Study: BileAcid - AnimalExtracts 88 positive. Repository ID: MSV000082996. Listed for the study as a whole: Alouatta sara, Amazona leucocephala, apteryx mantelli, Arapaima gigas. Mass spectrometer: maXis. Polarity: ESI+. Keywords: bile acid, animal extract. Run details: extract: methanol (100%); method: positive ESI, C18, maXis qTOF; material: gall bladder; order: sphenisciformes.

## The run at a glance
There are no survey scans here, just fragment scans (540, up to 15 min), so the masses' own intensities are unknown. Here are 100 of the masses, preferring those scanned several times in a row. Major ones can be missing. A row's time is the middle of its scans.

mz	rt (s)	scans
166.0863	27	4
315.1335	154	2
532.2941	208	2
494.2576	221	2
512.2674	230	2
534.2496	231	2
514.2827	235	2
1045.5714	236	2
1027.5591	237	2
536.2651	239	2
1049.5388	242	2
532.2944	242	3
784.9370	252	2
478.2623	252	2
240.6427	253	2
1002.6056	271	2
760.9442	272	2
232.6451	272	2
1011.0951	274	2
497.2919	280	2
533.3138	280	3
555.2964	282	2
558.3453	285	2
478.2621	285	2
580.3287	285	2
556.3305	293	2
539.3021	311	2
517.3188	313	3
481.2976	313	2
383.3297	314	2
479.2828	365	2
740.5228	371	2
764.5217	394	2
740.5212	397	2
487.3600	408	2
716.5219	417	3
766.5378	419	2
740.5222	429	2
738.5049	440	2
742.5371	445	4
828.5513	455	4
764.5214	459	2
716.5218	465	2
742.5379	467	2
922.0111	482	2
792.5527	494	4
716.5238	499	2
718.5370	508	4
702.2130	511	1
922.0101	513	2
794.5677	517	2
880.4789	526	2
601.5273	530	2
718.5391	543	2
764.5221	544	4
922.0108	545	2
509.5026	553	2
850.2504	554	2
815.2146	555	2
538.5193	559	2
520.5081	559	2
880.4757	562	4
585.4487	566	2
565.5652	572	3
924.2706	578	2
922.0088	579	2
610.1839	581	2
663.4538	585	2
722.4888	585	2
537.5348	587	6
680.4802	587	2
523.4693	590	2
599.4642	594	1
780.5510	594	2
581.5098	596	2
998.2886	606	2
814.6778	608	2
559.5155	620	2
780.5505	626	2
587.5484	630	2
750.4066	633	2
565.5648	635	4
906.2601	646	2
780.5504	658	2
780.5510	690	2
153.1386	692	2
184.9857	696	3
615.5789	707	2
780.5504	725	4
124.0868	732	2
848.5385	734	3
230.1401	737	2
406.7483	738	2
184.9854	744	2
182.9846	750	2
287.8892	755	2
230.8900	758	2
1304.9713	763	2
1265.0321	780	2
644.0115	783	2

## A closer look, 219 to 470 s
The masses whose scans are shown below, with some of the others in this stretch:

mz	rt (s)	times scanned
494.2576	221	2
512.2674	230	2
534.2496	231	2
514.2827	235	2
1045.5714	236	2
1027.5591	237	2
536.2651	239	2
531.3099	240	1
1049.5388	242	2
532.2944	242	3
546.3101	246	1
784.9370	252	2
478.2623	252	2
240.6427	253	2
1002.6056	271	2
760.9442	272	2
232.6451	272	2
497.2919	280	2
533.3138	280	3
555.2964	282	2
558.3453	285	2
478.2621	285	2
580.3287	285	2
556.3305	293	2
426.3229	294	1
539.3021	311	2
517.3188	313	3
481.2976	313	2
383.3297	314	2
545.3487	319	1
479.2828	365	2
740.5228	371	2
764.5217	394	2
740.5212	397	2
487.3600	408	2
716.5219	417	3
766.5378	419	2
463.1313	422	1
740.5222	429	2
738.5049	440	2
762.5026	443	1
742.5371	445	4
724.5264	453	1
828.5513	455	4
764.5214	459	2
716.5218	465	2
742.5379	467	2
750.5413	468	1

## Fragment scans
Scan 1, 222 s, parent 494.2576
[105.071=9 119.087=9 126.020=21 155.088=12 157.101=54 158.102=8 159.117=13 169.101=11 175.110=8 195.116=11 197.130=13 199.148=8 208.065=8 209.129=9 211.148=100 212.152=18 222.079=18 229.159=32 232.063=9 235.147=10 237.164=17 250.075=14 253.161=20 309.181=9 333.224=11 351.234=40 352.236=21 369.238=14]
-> Low-mass fragments fit 169.101 C13H13+, 159.117 C12H15+, 157.101 C12H13+.

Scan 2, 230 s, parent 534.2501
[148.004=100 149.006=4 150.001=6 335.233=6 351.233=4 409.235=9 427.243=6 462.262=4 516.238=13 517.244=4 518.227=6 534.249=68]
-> Fragments: 516.238 C26H39NNaO6S+, 409.235 C24H34NaO4+, 148.004 C2H7NNaO3S+. C26H41NNaO7S+; most likely C26H41NO7S as [M+Na]+. No structure assigned. Confidence 0.71.

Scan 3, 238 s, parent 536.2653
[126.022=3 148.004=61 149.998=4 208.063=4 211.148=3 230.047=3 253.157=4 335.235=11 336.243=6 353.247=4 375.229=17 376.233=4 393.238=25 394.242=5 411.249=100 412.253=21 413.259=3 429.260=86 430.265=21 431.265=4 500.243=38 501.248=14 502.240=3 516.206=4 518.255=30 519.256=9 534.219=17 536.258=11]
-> Neutral losses: H2O (water) to 518.255. C26H43NO7S, [M+Na]+: CC(CCC(=O)NCCS(=O)(=O)O)C1CCC2C3C(O)CC4CC(=O)CCC4(C)C3CC(O)C12C or an isomer (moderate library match).

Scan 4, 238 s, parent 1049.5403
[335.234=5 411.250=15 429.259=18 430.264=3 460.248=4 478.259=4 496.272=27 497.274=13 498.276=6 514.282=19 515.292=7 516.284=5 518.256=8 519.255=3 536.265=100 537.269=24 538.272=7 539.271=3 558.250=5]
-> Elutes with scan 3, and the two masses fit one molecule, C26H43NO7S, as [M+Na]+ there and [2M+Na]+ here. That would make the ion C52H86N2NaO14S2+.

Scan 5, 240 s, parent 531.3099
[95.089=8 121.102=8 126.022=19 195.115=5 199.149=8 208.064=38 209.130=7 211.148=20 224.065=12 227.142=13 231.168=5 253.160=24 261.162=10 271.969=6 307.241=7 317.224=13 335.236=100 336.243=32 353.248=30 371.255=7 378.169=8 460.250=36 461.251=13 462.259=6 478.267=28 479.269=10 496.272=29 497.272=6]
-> Appears at about the same time as scan 3, and together they fit one molecule, C26H43NO7S, as [M+Na]+ there and [M+NH4]+ here. So this ion is probably C26H47N2O7S+.

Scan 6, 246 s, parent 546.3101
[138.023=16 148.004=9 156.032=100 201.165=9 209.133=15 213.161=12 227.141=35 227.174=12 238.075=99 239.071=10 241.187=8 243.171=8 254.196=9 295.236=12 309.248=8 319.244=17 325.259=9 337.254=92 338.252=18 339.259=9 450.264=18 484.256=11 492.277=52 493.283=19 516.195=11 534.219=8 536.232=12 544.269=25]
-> Fragment formulas: 492.277 C27H42NO5S+, 338.252 C16H36NO6+, 156.032 C3H10NO4S+. C27H48NO8S+; most likely C27H47NO8S as [M+H]+. No structure assigned.

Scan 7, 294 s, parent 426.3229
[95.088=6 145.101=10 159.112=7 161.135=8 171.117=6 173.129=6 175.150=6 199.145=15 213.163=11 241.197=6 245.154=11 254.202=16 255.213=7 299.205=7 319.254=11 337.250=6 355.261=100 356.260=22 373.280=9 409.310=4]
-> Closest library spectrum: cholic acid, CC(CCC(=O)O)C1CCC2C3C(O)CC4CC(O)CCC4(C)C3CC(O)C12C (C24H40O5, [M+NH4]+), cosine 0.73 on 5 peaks; too weak to name it. Low-mass fragments fit 159.112 C7H15N2O2+, 145.101 C11H13+.

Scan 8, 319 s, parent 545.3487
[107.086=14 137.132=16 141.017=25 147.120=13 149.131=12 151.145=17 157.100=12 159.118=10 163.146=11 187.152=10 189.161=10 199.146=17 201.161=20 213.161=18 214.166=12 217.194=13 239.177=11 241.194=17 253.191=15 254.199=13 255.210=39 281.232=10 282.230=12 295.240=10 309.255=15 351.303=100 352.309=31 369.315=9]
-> Low-mass fragments fit 137.132 C10H17+, 107.086 C8H11+.

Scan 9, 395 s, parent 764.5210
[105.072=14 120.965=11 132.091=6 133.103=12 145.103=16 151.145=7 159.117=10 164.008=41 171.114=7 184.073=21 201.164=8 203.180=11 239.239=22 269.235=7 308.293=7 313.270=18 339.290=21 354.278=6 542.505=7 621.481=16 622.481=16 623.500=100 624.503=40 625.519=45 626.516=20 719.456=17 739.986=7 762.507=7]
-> Peaks explained: 625.519 C41H69O4+, 203.180 C15H23+, 184.073 C5H15NO4P+. Ion formula probably C43H75NO8P+.

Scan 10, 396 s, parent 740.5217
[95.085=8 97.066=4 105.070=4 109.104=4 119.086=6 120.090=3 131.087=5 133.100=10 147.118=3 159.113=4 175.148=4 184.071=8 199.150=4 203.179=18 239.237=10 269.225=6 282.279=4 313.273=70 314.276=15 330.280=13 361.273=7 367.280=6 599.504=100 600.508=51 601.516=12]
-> Peaks explained: 599.504 C39H67O4+, 313.273 C19H37O3+, 203.179 C15H23+. The ion is C41H75NO8P+. Confidence 1.00.

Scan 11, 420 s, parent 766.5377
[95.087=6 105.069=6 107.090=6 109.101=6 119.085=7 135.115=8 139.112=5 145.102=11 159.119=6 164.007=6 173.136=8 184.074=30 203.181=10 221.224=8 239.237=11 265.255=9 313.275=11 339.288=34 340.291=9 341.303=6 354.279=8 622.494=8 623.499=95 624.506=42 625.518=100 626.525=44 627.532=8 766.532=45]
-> Fragment formulas: 626.525 C37H73NO4P+, 625.518 C41H69O4+, 623.499 C34H72O7P+, 339.288 C21H39O3+, 184.074 C5H15NO4P+, 145.102 C11H13+. The ion is C43H77NO8P+. Confidence 0.99.

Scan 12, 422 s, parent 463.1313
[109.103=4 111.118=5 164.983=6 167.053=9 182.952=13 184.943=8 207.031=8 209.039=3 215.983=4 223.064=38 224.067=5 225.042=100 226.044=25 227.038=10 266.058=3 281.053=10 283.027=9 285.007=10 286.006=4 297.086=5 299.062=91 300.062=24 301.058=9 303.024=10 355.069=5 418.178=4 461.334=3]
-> Reads as siloxane background ion. Confidence 0.92.

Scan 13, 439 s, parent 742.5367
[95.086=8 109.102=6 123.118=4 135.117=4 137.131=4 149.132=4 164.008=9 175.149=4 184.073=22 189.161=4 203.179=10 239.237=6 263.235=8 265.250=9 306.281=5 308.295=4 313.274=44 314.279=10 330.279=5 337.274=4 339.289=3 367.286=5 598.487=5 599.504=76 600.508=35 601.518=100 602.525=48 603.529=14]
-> Fragments: 602.525 C35H73NO4P+, 601.518 C39H69O4+, 599.504 C39H67O4+. The ion is C41H77NO8P+. Confidence 0.99.

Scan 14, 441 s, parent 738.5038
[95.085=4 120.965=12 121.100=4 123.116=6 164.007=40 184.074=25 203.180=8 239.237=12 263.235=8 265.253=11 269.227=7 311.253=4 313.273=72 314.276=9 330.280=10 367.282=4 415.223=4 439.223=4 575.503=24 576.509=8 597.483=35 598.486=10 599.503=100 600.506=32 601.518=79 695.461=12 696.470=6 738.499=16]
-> Assigned product ions: 313.273 C19H37O3+, 164.007 C2H8NNaO4P+. Ion formula probably C39H74NNaO8P+. Confidence 0.86. Likely class: Glycerophospholipids.

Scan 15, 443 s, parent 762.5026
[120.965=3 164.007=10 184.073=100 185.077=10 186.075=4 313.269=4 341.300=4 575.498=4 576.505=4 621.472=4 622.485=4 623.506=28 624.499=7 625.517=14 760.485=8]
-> Peaks explained: 625.517 C41H69O4+, 624.499 C40H66NO4+, 184.073 C5H15NO4P+. Formula only (level 4): ion C43H73NO8P+; adduct uncertain.

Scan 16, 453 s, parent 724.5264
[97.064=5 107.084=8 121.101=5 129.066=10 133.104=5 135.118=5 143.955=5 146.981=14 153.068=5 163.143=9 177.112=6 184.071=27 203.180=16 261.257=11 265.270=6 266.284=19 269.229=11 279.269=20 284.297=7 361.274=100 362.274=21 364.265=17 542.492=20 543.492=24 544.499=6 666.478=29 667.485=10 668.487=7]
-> Assigned ions: 543.492 C40H63+, 361.274 C23H37O3+. The ion is C41H75NO7P+. Confidence 0.99.

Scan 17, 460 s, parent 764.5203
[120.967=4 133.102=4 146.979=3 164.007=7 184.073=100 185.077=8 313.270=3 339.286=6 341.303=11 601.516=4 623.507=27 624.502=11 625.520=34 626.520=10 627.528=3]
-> Fragments: 625.520 C41H69O4+, 601.516 C39H69O4+, 184.073 C5H15NO4P+. Ion formula probably C43H75NO8P+. Confidence 0.90.

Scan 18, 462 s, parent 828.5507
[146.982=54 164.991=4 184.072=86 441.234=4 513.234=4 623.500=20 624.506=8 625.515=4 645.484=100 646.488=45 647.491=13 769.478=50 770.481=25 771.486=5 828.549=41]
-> Assigned product ions: 769.478 C43H71NaO8P+, 146.982 C2H5NaO4P+. The ion is C46H80NNaO8P+. Confidence 0.98. Likely class: Glycerophospholipids.

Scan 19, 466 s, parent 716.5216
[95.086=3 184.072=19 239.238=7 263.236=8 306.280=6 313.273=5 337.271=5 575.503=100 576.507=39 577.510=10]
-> The ion is C39H75NO8P+. Confidence 1.00.

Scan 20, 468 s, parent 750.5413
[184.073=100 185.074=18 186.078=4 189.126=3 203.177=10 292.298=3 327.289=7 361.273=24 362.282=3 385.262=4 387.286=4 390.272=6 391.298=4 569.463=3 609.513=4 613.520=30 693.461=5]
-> Assigned ions: 613.520 C40H69O4+, 361.273 C23H37O3+, 327.289 C20H39O3+, 184.073 C5H15NO4P+. The ion is C43H77NO7P+. Confidence 0.96. Likely class: Glycerophospholipids.

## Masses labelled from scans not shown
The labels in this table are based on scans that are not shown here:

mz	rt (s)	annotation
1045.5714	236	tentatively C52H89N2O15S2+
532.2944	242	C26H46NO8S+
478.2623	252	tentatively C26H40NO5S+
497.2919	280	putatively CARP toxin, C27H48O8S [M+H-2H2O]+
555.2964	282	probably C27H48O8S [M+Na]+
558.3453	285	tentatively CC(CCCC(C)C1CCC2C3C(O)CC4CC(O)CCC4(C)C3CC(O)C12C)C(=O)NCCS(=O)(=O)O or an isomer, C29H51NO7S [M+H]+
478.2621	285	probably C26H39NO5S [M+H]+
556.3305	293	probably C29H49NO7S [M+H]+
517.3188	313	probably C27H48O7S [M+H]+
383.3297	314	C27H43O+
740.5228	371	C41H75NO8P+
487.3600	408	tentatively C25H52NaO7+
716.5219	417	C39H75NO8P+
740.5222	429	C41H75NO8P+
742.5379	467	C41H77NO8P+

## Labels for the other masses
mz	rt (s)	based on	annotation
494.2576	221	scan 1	unlabelled
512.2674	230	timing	probably [M+H]+ of the molecule that gives 534.2496 (C26H41NO7S)
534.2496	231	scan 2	probably C26H41NO7S [M+Na]+
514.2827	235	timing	probably [M+H]+ of the molecule that gives 536.2651 (C26H43NO7S)
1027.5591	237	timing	probably [2M+H]+ of the molecule that gives 536.2651 (C26H43NO7S)
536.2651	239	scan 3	tentatively CC(CCC(=O)NCCS(=O)(=O)O)C1CCC2C3C(O)CC4CC(=O)CCC4(C)C3CC(O)C12C or an isomer, C26H43NO7S [M+Na]+
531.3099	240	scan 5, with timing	probably [M+NH4]+ of the molecule that gives 536.2651 (C26H43NO7S)
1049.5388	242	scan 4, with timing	probably [2M+Na]+ of the molecule that gives 536.2651 (C26H43NO7S)
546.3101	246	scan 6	probably C27H47NO8S [M+H]+
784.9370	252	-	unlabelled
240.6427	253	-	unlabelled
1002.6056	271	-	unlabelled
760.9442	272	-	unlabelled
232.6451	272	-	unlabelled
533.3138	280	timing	probably [M+H]+ of the molecule that gives 555.2964 (C27H48O8S)
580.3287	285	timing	probably [M+Na]+ of the molecule that gives 558.3453 (C29H51NO7S)
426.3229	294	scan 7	unlabelled
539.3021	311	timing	probably [M+Na]+ of the molecule that gives 517.3188 (C27H48O7S)
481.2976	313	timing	probably [M+H-2H2O]+ of the molecule that gives 517.3188 (C27H48O7S)
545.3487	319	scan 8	unlabelled
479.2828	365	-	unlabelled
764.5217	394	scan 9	tentatively C43H75NO8P+
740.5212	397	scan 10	C41H75NO8P+
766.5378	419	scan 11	C43H77NO8P+
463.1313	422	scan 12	probably a siloxane background ion
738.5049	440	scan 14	tentatively C39H74NNaO8P+
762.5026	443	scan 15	C43H73NO8P+
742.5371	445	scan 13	C41H77NO8P+
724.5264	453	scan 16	C41H75NO7P+
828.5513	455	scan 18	C46H80NNaO8P+
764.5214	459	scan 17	tentatively C43H75NO8P+
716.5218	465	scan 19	C39H75NO8P+
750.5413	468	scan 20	C43H77NO7P+

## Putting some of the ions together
- At 231 s, 2 masses probably come from one molecule, C26H41NO7S: 534.2496 [M+Na]+ and 512.2674 [M+H]+.
- At 239 s, 5 masses probably come from one molecule, tentatively CC(CCC(=O)NCCS(=O)(=O)O)C1CCC2C3C(O)CC4CC(=O)CCC4(C)C3CC(O)C12C or an isomer (C26H43NO7S): 536.2651 [M+Na]+, 514.2827 [M+H]+, 531.3099 [M+NH4]+, 1027.5591 [2M+H]+ and 1049.5388 [2M+Na]+.
- At 282 s, 2 masses probably come from one molecule, C27H48O8S: 555.2964 [M+Na]+ and 533.3138 [M+H]+.
- At 285 s, 2 masses probably come from one molecule, tentatively CC(CCCC(C)C1CCC2C3C(O)CC4CC(O)CCC4(C)C3CC(O)C12C)C(=O)NCCS(=O)(=O)O or an isomer (C29H51NO7S): 558.3453 [M+H]+ and 580.3287 [M+Na]+.
- At 313 s, 3 masses probably come from one molecule, C27H48O7S: 517.3188 [M+H]+, 539.3021 [M+Na]+ and 481.2976 [M+H-2H2O]+.